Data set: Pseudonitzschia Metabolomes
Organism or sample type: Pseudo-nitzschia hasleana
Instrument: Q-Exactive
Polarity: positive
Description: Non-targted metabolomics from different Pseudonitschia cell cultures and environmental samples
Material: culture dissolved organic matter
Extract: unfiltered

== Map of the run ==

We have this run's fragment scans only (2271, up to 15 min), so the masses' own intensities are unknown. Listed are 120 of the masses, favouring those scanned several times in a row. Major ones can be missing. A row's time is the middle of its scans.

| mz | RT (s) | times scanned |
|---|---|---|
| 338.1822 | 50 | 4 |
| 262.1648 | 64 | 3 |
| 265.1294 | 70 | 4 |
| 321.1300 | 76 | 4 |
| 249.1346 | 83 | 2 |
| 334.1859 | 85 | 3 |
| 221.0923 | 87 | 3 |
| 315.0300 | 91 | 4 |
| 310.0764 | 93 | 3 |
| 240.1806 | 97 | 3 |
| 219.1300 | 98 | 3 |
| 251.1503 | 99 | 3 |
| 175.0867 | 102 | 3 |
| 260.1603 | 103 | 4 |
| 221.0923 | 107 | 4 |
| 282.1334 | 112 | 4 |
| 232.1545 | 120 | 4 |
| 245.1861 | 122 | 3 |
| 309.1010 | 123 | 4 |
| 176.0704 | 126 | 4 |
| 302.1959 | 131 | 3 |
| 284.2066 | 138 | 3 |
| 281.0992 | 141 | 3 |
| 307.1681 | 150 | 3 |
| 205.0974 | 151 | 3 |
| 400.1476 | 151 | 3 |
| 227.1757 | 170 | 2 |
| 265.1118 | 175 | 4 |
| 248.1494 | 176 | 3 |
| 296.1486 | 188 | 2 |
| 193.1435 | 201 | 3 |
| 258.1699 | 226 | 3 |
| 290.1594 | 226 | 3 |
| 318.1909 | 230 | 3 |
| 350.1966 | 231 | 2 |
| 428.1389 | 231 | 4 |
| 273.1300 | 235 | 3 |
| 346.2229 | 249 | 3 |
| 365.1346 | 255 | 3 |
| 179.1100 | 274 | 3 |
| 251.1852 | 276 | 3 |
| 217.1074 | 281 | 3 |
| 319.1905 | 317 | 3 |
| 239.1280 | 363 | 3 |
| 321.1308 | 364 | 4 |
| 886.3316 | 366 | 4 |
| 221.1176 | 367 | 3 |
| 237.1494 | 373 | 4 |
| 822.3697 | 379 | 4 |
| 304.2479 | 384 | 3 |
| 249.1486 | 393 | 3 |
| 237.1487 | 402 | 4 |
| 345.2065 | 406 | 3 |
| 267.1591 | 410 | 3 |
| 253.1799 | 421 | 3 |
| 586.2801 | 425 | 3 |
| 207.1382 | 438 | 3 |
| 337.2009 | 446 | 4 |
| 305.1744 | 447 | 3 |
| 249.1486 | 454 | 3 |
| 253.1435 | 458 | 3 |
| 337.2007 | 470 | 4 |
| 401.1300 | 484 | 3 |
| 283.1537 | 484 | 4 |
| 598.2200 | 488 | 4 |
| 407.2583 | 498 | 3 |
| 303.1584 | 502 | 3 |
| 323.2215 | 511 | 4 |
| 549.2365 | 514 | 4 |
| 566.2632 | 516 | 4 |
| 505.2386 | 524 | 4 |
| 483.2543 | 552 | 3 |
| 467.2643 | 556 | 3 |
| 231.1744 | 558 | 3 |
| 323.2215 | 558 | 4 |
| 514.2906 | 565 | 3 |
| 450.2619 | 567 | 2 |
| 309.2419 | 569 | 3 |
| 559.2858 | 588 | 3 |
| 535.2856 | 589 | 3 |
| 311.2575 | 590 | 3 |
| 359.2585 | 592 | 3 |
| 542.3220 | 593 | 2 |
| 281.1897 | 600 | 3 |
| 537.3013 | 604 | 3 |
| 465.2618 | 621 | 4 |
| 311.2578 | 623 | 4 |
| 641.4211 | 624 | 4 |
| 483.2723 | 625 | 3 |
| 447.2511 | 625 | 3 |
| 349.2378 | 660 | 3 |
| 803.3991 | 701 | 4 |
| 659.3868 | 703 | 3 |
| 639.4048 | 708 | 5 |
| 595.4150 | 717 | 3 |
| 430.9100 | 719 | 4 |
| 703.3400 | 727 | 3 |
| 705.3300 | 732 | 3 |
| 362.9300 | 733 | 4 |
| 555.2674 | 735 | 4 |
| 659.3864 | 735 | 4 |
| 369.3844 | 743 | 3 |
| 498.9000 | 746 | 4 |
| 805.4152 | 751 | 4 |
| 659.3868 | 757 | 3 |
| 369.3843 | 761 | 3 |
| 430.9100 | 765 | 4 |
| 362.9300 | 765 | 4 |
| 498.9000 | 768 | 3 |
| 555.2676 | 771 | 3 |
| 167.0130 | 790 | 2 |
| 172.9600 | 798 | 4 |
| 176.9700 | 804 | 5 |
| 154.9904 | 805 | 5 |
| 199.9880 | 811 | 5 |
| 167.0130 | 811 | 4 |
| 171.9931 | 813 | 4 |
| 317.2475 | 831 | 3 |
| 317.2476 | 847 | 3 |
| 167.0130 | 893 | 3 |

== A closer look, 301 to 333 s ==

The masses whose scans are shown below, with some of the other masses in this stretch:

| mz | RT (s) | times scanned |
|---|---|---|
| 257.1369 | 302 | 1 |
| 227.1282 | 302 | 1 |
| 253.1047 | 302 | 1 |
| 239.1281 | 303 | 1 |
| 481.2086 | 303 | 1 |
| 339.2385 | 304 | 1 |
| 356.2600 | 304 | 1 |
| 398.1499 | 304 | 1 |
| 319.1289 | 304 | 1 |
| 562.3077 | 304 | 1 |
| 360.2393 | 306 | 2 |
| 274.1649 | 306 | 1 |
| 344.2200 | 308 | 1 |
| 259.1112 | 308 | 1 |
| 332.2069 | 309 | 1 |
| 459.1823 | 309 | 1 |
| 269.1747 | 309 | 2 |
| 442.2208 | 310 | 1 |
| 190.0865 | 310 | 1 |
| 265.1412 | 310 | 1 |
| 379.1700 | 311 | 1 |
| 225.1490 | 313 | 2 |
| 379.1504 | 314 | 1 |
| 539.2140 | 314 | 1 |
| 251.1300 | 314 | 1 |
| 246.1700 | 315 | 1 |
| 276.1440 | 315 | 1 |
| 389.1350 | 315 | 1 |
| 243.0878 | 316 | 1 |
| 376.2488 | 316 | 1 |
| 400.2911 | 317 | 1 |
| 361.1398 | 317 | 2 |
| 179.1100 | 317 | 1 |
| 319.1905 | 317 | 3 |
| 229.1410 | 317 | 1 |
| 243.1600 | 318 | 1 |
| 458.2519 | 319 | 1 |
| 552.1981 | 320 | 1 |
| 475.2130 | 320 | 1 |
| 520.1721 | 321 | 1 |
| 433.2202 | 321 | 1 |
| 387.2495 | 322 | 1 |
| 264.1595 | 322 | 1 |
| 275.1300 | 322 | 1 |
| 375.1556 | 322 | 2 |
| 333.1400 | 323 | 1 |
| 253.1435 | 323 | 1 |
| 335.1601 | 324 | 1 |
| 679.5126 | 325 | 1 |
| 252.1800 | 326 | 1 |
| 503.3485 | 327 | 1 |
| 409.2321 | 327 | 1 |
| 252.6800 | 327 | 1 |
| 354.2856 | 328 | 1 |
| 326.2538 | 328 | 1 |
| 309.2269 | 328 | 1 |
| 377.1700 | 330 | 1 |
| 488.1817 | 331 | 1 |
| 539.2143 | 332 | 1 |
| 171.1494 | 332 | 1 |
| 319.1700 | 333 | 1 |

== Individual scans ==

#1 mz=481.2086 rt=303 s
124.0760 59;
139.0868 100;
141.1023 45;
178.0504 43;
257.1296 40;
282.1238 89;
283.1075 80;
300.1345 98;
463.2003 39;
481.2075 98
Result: C25H29N4O6+; most likely C25H28N4O6 as [M+H]+. No structure assigned.
Peaks: 481.2075 C25H29N4O6+ precursor | 300.1345 C16H18N3O3+ (C9H11NO3 lost) | 283.1075 C16H15N2O3+ (C9H14N2O3 lost) | 282.1238 C16H16N3O2+ (C9H13NO4 lost) | 257.1296 C15H17N2O2+ | 178.0504 C9H8NO3+ | 141.1023 C7H13N2O+ | 139.0868 C7H11N2O+ | 124.0760 C7H10NO+

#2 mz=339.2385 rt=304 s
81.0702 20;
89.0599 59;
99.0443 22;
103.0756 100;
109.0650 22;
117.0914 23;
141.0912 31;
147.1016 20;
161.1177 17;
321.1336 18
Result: C16H35O7+; most likely C16H34O7 as [M+H]+. No structure assigned.
Peaks: 161.1177 C8H17O3+ (C8H18O4 lost) | 147.1016 C7H15O3+ (C9H20O4 lost) | 141.0912 C8H13O2+ | 117.0914 C6H13O2+ | 109.0650 C7H9O+ | 103.0756 C5H11O2+ | 99.0443 C5H7O2+ | 89.0599 C4H9O2+ | 81.0702 C6H9+

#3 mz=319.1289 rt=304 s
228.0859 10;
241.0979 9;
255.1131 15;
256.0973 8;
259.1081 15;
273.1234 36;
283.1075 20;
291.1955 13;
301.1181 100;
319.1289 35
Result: C16H19N2O5+; most likely C16H18N2O5 as [M+H]+. No structure assigned.
Peaks: 319.1289 C16H19N2O5+ precursor | 301.1181 C16H17N2O4+ (H2O lost) | 283.1075 C16H15N2O3+ (2 H2O lost) | 273.1234 C15H17N2O3+ (CH2O2 lost) | 259.1081 C14H15N2O3+ (C2H4O2 lost) | 256.0973 C15H14NO3+ (CH5NO2 lost) | 255.1131 C15H15N2O2+ (CH2O2 + H2O lost) | 241.0979 C14H13N2O2+ (C2H6O3 lost)

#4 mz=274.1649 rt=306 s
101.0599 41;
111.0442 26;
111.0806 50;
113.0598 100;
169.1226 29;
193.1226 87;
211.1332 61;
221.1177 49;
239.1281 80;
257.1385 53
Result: Ion formula C13H24NO5+; adduct and structure open.
Peaks: 257.1385 C13H21O5+ (NH3 lost) | 239.1281 C13H19O4+ (H2O + NH3 lost) | 221.1177 C13H17O3+ (2 H2O + NH3 lost) | 211.1332 C12H19O3+ (CH5NO2 lost) | 193.1226 C12H17O2+ | 169.1226 C10H17O2+ (C3H7NO3 lost) | 113.0598 C6H9O2+ (C7H15NO3 lost) | 111.0806 C7H11O+ (C6H13NO4 lost) | 111.0442 C6H7O2+ (C7H17NO3 lost) | 101.0599 C5H9O2+ (C8H15NO3 lost)

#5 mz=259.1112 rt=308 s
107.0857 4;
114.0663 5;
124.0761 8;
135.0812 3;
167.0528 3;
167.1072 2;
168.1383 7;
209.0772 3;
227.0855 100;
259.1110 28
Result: C11H19N2O3S+; most likely C11H18N2O3S as [M+H]+. No structure assigned.
Peaks: 259.1110 C11H19N2O3S+ precursor | 227.0855 C10H15N2O2S+ (CH4O lost) | 168.1383 C10H18NO+ (CHNO2S lost) | 124.0761 C7H10NO+ (C4H9NO2S lost)
Possible structures for C11H18N2O3S [M+H]+ (probability): COC(=O)CCCCC1SCC2NC(=O)NC21 (0.17) | not listed (0.83)

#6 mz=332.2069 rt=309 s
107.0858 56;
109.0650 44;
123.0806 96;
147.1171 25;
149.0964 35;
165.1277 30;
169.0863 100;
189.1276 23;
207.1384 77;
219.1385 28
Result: Ion formula C16H30NO6+; adduct and structure open.
Peaks: 219.1385 C14H19O2+ | 207.1384 C13H19O2+ | 189.1276 C13H17O+ | 169.0863 C9H13O3+ (C7H17NO3 lost) | 165.1277 C11H17O+ (C5H13NO5 lost) | 149.0964 C10H13O+ | 147.1171 C11H15+ | 123.0806 C8H11O+ | 109.0650 C7H9O+ | 107.0858 C8H11+

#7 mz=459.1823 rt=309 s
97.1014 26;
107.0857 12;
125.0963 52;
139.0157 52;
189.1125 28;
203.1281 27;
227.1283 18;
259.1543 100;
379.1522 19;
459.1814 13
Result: Fragments with one fitting formula: 125.0963 C8H13O+, 107.0857 C8H11+, 97.1014 C7H13+. No formula scored well. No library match.

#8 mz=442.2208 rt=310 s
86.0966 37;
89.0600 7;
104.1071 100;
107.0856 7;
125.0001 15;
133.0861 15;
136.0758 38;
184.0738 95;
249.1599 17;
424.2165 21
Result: C18H37NO9P+; most likely C18H36NO9P as [M+H]+. No structure assigned.
Peaks: 184.0738 C5H15NO4P+ | 136.0758 C8H10NO+ | 133.0861 C6H13O3+ | 125.0001 C2H6O4P+ | 107.0856 C8H11+ | 104.1071 C5H14NO+ | 89.0600 C4H9O2+ | 86.0966 C5H12N+

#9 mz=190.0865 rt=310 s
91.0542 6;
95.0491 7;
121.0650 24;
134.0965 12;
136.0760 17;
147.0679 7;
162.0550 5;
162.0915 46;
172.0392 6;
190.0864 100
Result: Ion formula C11H12NO2+; adduct and structure open.
Peaks: 190.0864 C11H12NO2+ precursor | 162.0915 C10H12NO+ (CO lost) | 162.0550 C9H8NO2+ (C2H4 lost) | 147.0679 C9H9NO+• | 136.0760 C8H10NO+ (C3H2O lost) | 134.0965 C9H12N+ (C2O2 lost) | 121.0650 C8H9O+ (C3H3NO lost) | 95.0491 C6H7O+ (C5H5NO lost) | 91.0542 C7H7+ (C4H5NO2 lost)

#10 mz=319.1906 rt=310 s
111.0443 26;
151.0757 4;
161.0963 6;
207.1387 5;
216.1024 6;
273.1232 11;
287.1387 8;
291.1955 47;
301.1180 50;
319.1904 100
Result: Ion formula C19H27O4+; adduct and structure open.
Peaks: 319.1904 C19H27O4+ precursor | 291.1955 C18H27O3+ (CO lost) | 207.1387 C13H19O2+ (C6H8O2 lost) | 161.0963 C11H13O+ (C8H14O3 lost) | 151.0757 C9H11O2+ (C10H16O2 lost) | 111.0443 C6H7O2+

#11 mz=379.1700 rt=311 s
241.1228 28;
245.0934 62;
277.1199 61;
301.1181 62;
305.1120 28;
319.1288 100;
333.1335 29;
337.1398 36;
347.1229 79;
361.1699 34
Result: No formula scored well. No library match.

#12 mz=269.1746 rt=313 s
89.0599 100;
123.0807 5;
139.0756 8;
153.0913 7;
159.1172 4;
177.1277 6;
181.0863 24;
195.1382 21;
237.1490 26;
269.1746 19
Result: C15H25O4+; most likely C15H24O4 as [M+H]+. No structure assigned.
Peaks: 269.1746 C15H25O4+ precursor | 237.1490 C14H21O3+ (CH4O lost) | 195.1382 C12H19O2+ (C3H6O2 lost) | 181.0863 C10H13O3+ (C5H12O lost) | 177.1277 C12H17O+ (C3H8O3 lost) | 159.1172 C12H15+ | 153.0913 C9H13O2+ (C6H12O2 lost) | 139.0756 C8H11O2+ (C7H14O2 lost) | 123.0807 C8H11O+ (C7H14O3 lost)

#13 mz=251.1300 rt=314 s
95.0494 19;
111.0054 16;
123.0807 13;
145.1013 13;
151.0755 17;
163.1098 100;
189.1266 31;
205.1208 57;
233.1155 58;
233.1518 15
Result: Fragments with one fitting formula: 145.1013 C11H13+, 123.0807 C8H11O+. No formula scored well. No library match.

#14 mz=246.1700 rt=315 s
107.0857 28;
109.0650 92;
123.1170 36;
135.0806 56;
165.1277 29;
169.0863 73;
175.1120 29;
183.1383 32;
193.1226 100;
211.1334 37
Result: Ion formula C12H24NO4+; adduct and structure open.
Peaks: 211.1334 C12H19O3+ (H2O + NH3 lost) | 193.1226 C12H17O2+ (2 H2O + NH3 lost) | 183.1383 C11H19O2+ (CH5NO2 lost) | 175.1120 C12H15O+ | 169.0863 C9H13O3+ | 165.1277 C11H17O+ | 135.0806 C9H11O+ | 123.1170 C9H15+ (C3H9NO4 lost) | 109.0650 C7H9O+ | 107.0857 C8H11+

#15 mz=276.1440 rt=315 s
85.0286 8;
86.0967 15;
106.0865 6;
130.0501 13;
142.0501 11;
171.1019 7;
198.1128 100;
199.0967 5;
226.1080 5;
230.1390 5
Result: C12H22NO6+; most likely C12H21NO6 as [M+H]+. No structure assigned.
Peaks: 230.1390 C11H20NO4+ (CH2O2 lost) | 226.1080 C11H16NO4+ | 199.0967 C10H15O4+ (C2H7NO2 lost) | 198.1128 C10H16NO3+ (C2H6O3 lost) | 171.1019 C9H15O3+ (C3H7NO3 lost) | 142.0501 C6H8NO3+ (C6H14O3 lost) | 130.0501 C5H8NO3+ (C7H14O3 lost) | 106.0865 C4H12NO2+ (C8H10O4 lost) | 86.0967 C5H12N+ (C7H10O6 lost) | 85.0286 C4H5O2+ (C8H17NO4 lost)

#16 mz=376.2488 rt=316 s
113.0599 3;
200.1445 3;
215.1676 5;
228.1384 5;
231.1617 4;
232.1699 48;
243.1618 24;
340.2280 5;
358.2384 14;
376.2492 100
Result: Ion formula C22H34NO4+; adduct and structure open.
Peaks: 376.2492 C22H34NO4+ precursor | 358.2384 C22H32NO3+ (H2O lost) | 340.2280 C22H30NO2+ (2 H2O lost) | 243.1618 C16H21NO+• | 232.1699 C15H22NO+ (C7H12O3 lost) | 228.1384 C15H18NO+ (C7H16O3 lost) | 200.1445 C14H18N+ (C8H16O4 lost) | 113.0599 C6H9O2+

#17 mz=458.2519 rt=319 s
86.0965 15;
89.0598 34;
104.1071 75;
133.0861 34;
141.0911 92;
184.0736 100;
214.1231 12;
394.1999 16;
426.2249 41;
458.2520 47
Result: Losses from the precursor: CH4O to 426.2249. Fragments with one fitting formula: 141.0911 C8H13O2+, 133.0861 C6H13O3+, 104.1071 C5H14NO+, 89.0598 C4H9O2+, 86.0965 C5H12N+. Possible markers: 133.0861 (polyethylene glycol unit), 104.1071 (choline), 89.0598 (polyethylene glycol unit). Candidate ion formulas, none certain: C24H37NNaO6+ 0.17. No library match.

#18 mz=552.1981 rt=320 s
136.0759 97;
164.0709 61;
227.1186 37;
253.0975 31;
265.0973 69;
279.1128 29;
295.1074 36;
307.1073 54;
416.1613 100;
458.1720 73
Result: Fragments with one fitting formula: 136.0759 C8H10NO+. Possible markers: 136.0759 (tyrosine immonium). Candidate ion formulas, none certain: C28H30N3O9+ 0.16. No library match.

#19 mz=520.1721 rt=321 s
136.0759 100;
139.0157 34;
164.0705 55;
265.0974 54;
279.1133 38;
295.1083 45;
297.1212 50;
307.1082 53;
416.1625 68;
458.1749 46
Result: Fragments with one fitting formula: 136.0759 C8H10NO+. Possible markers: 136.0759 (tyrosine immonium). No formula scored well. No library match.

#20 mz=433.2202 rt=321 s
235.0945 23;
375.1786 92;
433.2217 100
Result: Ion formula C22H34NaO7+; adduct and structure open.
Peaks: 433.2217 C22H34NaO7+ precursor | 375.1786 C19H28NaO6+ (C3H6O lost) | 235.0945 C11H16NaO4+ (C11H18O3 lost)

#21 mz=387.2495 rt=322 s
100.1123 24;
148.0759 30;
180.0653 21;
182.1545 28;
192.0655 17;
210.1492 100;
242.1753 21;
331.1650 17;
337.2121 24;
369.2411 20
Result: C19H35N2O6+; most likely C19H34N2O6 as [M+H]+. No structure assigned. A better scan would help confirm this.
Peaks: 337.2121 C18H29N2O4+ | 242.1753 C13H24NO3+ (C6H11NO3 lost) | 210.1492 C12H20NO2+ (C7H15NO4 lost) | 192.0655 C10H10NO3+ | 182.1545 C11H20NO+ | 180.0653 C9H10NO3+ | 148.0759 C9H10NO+ | 100.1123 C6H14N+

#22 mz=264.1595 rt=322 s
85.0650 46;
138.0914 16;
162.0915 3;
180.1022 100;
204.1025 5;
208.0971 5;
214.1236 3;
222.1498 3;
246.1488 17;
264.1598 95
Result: Ion formula C15H22NO3+; adduct and structure open.
Peaks: 264.1598 C15H22NO3+ precursor | 246.1488 C15H20NO2+ (H2O lost) | 208.0971 C11H14NO3+ (C4H8 lost) | 204.1025 C12H14NO2+ (C3H8O lost) | 180.1022 C10H14NO2+ (C5H8O lost) | 138.0914 C8H12NO+ (C7H10O2 lost) | 85.0650 C5H9O+ (C10H13NO2 lost)

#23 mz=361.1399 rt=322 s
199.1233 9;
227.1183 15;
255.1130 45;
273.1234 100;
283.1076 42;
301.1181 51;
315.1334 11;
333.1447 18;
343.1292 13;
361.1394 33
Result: C18H21N2O6+; most likely C18H20N2O6 as [M+H]+. No structure assigned.
Peaks: 361.1394 C18H21N2O6+ precursor | 343.1292 C18H19N2O5+ (H2O lost) | 333.1447 C17H21N2O5+ (CO lost) | 315.1334 C17H19N2O4+ (CH2O2 lost) | 301.1181 C16H17N2O4+ (C2H4O2 lost) | 283.1076 C16H15N2O3+ (C2H6O3 lost) | 273.1234 C15H17N2O3+ (C3H4O3 lost) | 255.1130 C15H15N2O2+ (C3H6O4 lost) | 227.1183 C14H15N2O+ (C4H6O5 lost) | 199.1233 C13H15N2+ (C5H6O6 lost)
Possible structures for C18H20N2O6 [M+H]+ (probability): CC1=C(CCC(=O)O)C(=Cc2[nH]c(C=O)c(C)c2CCC(=O)O)NC1=O (in silico) (0.09) | Cc1c(-c2[nH]c(C=O)c(CCC(=O)O)c2C)[nH]c(C=O)c1CCC(=O)O (in silico) (0.03) | Cc1c(C=O)[nH]c(-c2[nH]c(C=O)c(C)c2CCC(=O)O)c1CCC(=O)O (in silico) (0.03) | not listed (0.85)

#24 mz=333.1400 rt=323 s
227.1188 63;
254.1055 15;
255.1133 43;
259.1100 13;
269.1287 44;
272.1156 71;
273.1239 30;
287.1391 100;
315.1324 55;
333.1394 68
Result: No formula scored well. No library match.

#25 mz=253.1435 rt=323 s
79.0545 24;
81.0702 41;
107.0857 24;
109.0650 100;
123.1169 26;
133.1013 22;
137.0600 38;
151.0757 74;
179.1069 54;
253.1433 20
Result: Ion formula C14H21O4+; adduct and structure open.
Peaks: 253.1433 C14H21O4+ precursor | 179.1069 C11H15O2+ (C3H6O2 lost) | 151.0757 C9H11O2+ (C5H10O2 lost) | 137.0600 C8H9O2+ (C6H12O2 lost) | 133.1013 C10H13+ (C4H8O4 lost) | 123.1169 C9H15+ (C5H6O4 lost) | 109.0650 C7H9O+ (C7H12O3 lost) | 107.0857 C8H11+ (C6H10O4 lost) | 81.0702 C6H9+ (C8H12O4 lost) | 79.0545 C6H7+ (C8H14O4 lost)

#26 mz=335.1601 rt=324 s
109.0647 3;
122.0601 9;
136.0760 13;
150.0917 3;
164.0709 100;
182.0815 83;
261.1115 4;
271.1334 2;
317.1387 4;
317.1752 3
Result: Ion formula C17H23N2O5+; adduct and structure open.
Peaks: 261.1115 C15H17O4+ (C2H6N2O lost) | 182.0815 C9H12NO3+ (C8H11NO2 lost) | 164.0709 C9H10NO2+ (C8H13NO3 lost) | 136.0760 C8H10NO+ (C9H13NO4 lost) | 122.0601 C7H8NO+
Possible structures for C17H22N2O5 [M+H]+ (probability): CC(=O)c1c(C)[nH]c(C(=O)N2CC3COCCC3(C(=O)O)C2)c1C (0.34) | not listed (0.66)

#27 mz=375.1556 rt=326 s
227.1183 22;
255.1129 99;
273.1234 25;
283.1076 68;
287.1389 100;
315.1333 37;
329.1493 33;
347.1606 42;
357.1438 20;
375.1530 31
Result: C19H23N2O6+; most likely C19H22N2O6 as [M+H]+. No structure assigned.
Peaks: 375.1530 C19H23N2O6+ precursor | 357.1438 C19H21N2O5+ (H2O lost) | 347.1606 C18H23N2O5+ (CO lost) | 329.1493 C18H21N2O4+ (CH2O2 lost) | 315.1333 C17H19N2O4+ (C2H4O2 lost) | 287.1389 C16H19N2O3+ (C3H4O3 lost) | 283.1076 C16H15N2O3+ (C3H8O3 lost) | 273.1234 C15H17N2O3+ (C4H6O3 lost) | 255.1129 C15H15N2O2+ (C4H8O4 lost) | 227.1183 C14H15N2O+ (C5H8O5 lost)
Possible structures for C19H22N2O6 [M+H]+ (probability): COC(=O)CCc1c(C=O)[nH]c(C=C2NC(=O)C(CCC(=O)O)=C2C)c1C (in silico) (0.08) | Cc1c(C=O)[nH]c(Cc2[nH]c(C=O)c(C)c2CCC(=O)O)c1CCC(=O)O (0.04) | COC(=O)CCc1c(C=C2NC(=O)C(C)=C2CCC(=O)O)[nH]c(C=O)c1C (in silico) (0.03) | COC(=O)CCC1=C(C)C(=O)NC1=Cc1[nH]c(C=O)c(C)c1CCC(=O)O (in silico) (0.03) | not listed (0.82)

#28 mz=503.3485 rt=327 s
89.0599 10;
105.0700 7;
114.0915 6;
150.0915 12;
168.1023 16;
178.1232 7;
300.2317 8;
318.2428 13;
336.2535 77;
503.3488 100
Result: Ion formula C29H47N2O5+; adduct and structure open.
Peaks: 503.3488 C29H47N2O5+ precursor | 336.2535 C20H34NO3+ (C9H13NO2 lost) | 318.2428 C20H32NO2+ (C9H15NO3 lost) | 300.2317 C20H30NO+ | 178.1232 C11H16NO+ | 168.1023 C9H14NO2+ | 150.0915 C9H12NO+ | 114.0915 C6H12NO+ | 105.0700 C8H9+

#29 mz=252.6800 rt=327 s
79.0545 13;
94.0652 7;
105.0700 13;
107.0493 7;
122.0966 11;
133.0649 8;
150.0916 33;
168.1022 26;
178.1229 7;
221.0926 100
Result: No formula scored well. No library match.

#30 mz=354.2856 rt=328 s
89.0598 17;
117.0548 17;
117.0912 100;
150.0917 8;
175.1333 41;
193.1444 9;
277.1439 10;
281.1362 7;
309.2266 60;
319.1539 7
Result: C17H40NO6+; most likely C17H36O6 as [M+NH4]+. No structure assigned.
Peaks: 309.2266 C15H33O6+ (C2H7N lost) | 193.1444 C9H21O4+ (C8H19NO2 lost) | 175.1333 C9H19O3+ | 150.0917 C9H12NO+ | 117.0912 C6H13O2+ | 117.0548 C5H9O3+ | 89.0598 C4H9O2+
Possible structures for C17H36O6 [M+NH4]+ (probability): CCOCC(C)OCC(C)OCC(C)OCC(C)OCC(C)O (0.43) | CCOC(C)COC(C)COC(C)COC(C)COC(C)CO (0.11) | CCOCCCOCCCOCCCOCCCOCCCO (in silico) (0.03) | not listed (0.43)

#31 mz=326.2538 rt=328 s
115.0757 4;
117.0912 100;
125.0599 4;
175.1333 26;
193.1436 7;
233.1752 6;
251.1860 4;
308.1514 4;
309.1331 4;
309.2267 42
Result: Tentatively PPG (5), CC(O)COC(C)COC(C)COC(C)COC(C)CO or a related isomer (C15H32O6, [M+NH4]+).
Peaks: 309.2267 C15H33O6+ (NH3 lost) | 251.1860 C12H27O5+ (C3H9NO lost) | 233.1752 C12H25O4+ | 193.1436 C9H21O4+ (C6H15NO2 lost) | 175.1333 C9H19O3+ | 117.0912 C6H13O2+ | 115.0757 C6H11O2+
Possible structures for C15H32O6 [M+NH4]+ (probability): PPG (5), CC(O)COC(C)COC(C)COC(C)COC(C)CO (0.33) | OCCCOCCCOCCCOCCCOCCCO (0.22) | CC(O)COCC(C)OCC(C)OCC(C)OCC(C)O (in silico) (0.06) | CC(O)COC(C)COCC(C)OCC(C)OCC(C)O (0.04) | CC(O)COCC(C)OC(C)COCC(C)OC(C)CO (0.03) | not listed (0.32)

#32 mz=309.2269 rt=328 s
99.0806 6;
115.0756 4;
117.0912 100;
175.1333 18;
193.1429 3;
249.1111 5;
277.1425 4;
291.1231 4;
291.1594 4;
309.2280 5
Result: Comes out with scan 31, and together they fit one molecule, C15H32O6, as [M+NH4]+ there and [M+H]+ here. The ion is then C15H33O6+.
Peaks: 309.2280 C15H33O6+ precursor | 175.1333 C9H19O3+ (C6H14O3 lost) | 117.0912 C6H13O2+ (C9H20O4 lost) | 115.0756 C6H11O2+ | 99.0806 C6H11O+
Possible structures for C15H32O6 [M+H]+ (probability): PPG (5), CC(O)COC(C)COC(C)COC(C)COC(C)CO (0.19) | OCCCOCCCOCCCOCCCOCCCO (0.10) | CC(O)COCC(C)OC(C)COCC(C)OC(C)CO (0.08) | CC(O)COC(C)COCC(C)OCC(C)OCC(C)O (0.05) | CC(O)COCC(C)OCC(C)OCC(C)OCC(C)O (in silico) (0.03) | not listed (0.55)

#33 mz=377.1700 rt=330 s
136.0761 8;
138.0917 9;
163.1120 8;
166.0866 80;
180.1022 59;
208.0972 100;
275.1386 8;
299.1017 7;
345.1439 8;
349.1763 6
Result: Fragments with one fitting formula: 166.0866 C9H12NO2+, 163.1120 C11H15O+, 138.0917 C8H12NO+, 136.0761 C8H10NO+. Candidate ion formulas, none certain: C19H25N2O6+ 0.11. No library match.

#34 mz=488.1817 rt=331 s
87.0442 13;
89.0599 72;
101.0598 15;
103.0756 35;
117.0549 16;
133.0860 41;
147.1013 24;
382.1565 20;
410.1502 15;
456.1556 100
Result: Losses from the precursor: CH4O to 456.1556. Candidate ion formulas, none certain: C27H26N3O6+ 0.53. The first would be C27H25N3O6 as [M+H]+. If C27H26N3O6+: assigned ions: 456.1556 C26H22N3O5+, 410.1502 C25H20N3O3+, 147.1013 C7H15O3+, 117.0549 C5H9O3+, 103.0756 C5H11O2+, 101.0598 C5H9O2+, 87.0442 C4H7O2+. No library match.

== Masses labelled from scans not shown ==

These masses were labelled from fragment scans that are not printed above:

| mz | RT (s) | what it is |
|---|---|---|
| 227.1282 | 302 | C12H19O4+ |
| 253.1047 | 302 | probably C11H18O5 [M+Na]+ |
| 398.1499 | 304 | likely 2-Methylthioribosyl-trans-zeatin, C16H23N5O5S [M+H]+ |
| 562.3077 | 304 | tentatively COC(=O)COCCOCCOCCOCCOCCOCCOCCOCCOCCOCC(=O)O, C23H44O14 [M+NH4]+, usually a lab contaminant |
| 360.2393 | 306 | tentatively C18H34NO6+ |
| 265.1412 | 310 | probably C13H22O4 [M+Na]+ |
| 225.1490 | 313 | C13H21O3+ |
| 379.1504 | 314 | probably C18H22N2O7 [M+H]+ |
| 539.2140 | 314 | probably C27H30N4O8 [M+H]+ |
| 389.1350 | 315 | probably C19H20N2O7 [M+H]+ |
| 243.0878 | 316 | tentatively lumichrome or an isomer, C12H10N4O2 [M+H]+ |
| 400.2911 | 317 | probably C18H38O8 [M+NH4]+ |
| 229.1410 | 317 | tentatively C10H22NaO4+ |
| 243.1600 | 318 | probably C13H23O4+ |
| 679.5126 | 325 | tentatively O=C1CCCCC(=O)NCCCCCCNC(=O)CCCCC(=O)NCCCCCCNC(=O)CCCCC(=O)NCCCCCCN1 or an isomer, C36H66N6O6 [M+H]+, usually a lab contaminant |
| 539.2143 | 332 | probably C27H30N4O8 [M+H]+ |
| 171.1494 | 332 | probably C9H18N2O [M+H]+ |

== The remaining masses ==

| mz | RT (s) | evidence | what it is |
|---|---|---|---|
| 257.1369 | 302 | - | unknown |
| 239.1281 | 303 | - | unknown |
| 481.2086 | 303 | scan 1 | probably C25H28N4O6 [M+H]+ |
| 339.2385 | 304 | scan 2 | probably C16H34O7 [M+H]+ |
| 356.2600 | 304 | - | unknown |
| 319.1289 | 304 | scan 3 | probably C16H18N2O5 [M+H]+ |
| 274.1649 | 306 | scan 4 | C13H24NO5+ |
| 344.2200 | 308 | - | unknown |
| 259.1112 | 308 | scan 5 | probably C11H18N2O3S [M+H]+ |
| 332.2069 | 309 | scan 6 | C16H30NO6+ |
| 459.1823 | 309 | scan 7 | unknown |
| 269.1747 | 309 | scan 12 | probably C15H24O4 [M+H]+ |
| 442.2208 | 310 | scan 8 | probably C18H36NO9P [M+H]+ |
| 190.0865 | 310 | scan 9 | C11H12NO2+ |
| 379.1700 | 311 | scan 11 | unknown |
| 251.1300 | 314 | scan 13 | unknown |
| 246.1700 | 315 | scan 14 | C12H24NO4+ |
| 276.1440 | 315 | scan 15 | probably C12H21NO6 [M+H]+ |
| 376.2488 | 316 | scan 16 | C22H34NO4+ |
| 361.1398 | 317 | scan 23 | probably C18H20N2O6 [M+H]+ |
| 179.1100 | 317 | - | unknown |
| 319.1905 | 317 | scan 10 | C19H27O4+ |
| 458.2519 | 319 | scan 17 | unknown |
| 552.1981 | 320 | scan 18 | unknown |
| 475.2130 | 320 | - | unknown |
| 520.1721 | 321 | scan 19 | unknown |
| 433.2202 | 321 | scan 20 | C22H34NaO7+ |
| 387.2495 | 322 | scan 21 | probably C19H34N2O6 [M+H]+ |
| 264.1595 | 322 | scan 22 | C15H22NO3+ |
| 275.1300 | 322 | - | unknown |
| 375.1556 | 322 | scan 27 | probably C19H22N2O6 [M+H]+ |
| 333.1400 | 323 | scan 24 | unknown |
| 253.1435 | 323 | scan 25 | C14H21O4+ |
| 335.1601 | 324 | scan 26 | C17H23N2O5+ |
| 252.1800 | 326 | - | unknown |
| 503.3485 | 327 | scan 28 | C29H47N2O5+ |
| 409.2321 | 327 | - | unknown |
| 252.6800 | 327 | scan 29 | unknown |
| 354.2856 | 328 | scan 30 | probably C17H36O6 [M+NH4]+ |
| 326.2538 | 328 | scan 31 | tentatively PPG (5) or an isomer, C15H32O6 [M+NH4]+, usually a lab contaminant |
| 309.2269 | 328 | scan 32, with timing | probably [M+H]+ of the molecule that gives 326.2538 (tentatively PPG (5) or an isomer), usually a lab contaminant |
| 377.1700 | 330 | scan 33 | unknown |
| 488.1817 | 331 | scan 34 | unknown |
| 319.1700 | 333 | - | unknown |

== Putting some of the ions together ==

- At 328 s, 2 masses probably come from one molecule, tentatively PPG (5) or an isomer (C15H32O6), usually a lab contaminant: 326.2538 [M+NH4]+ and 309.2269 [M+H]+.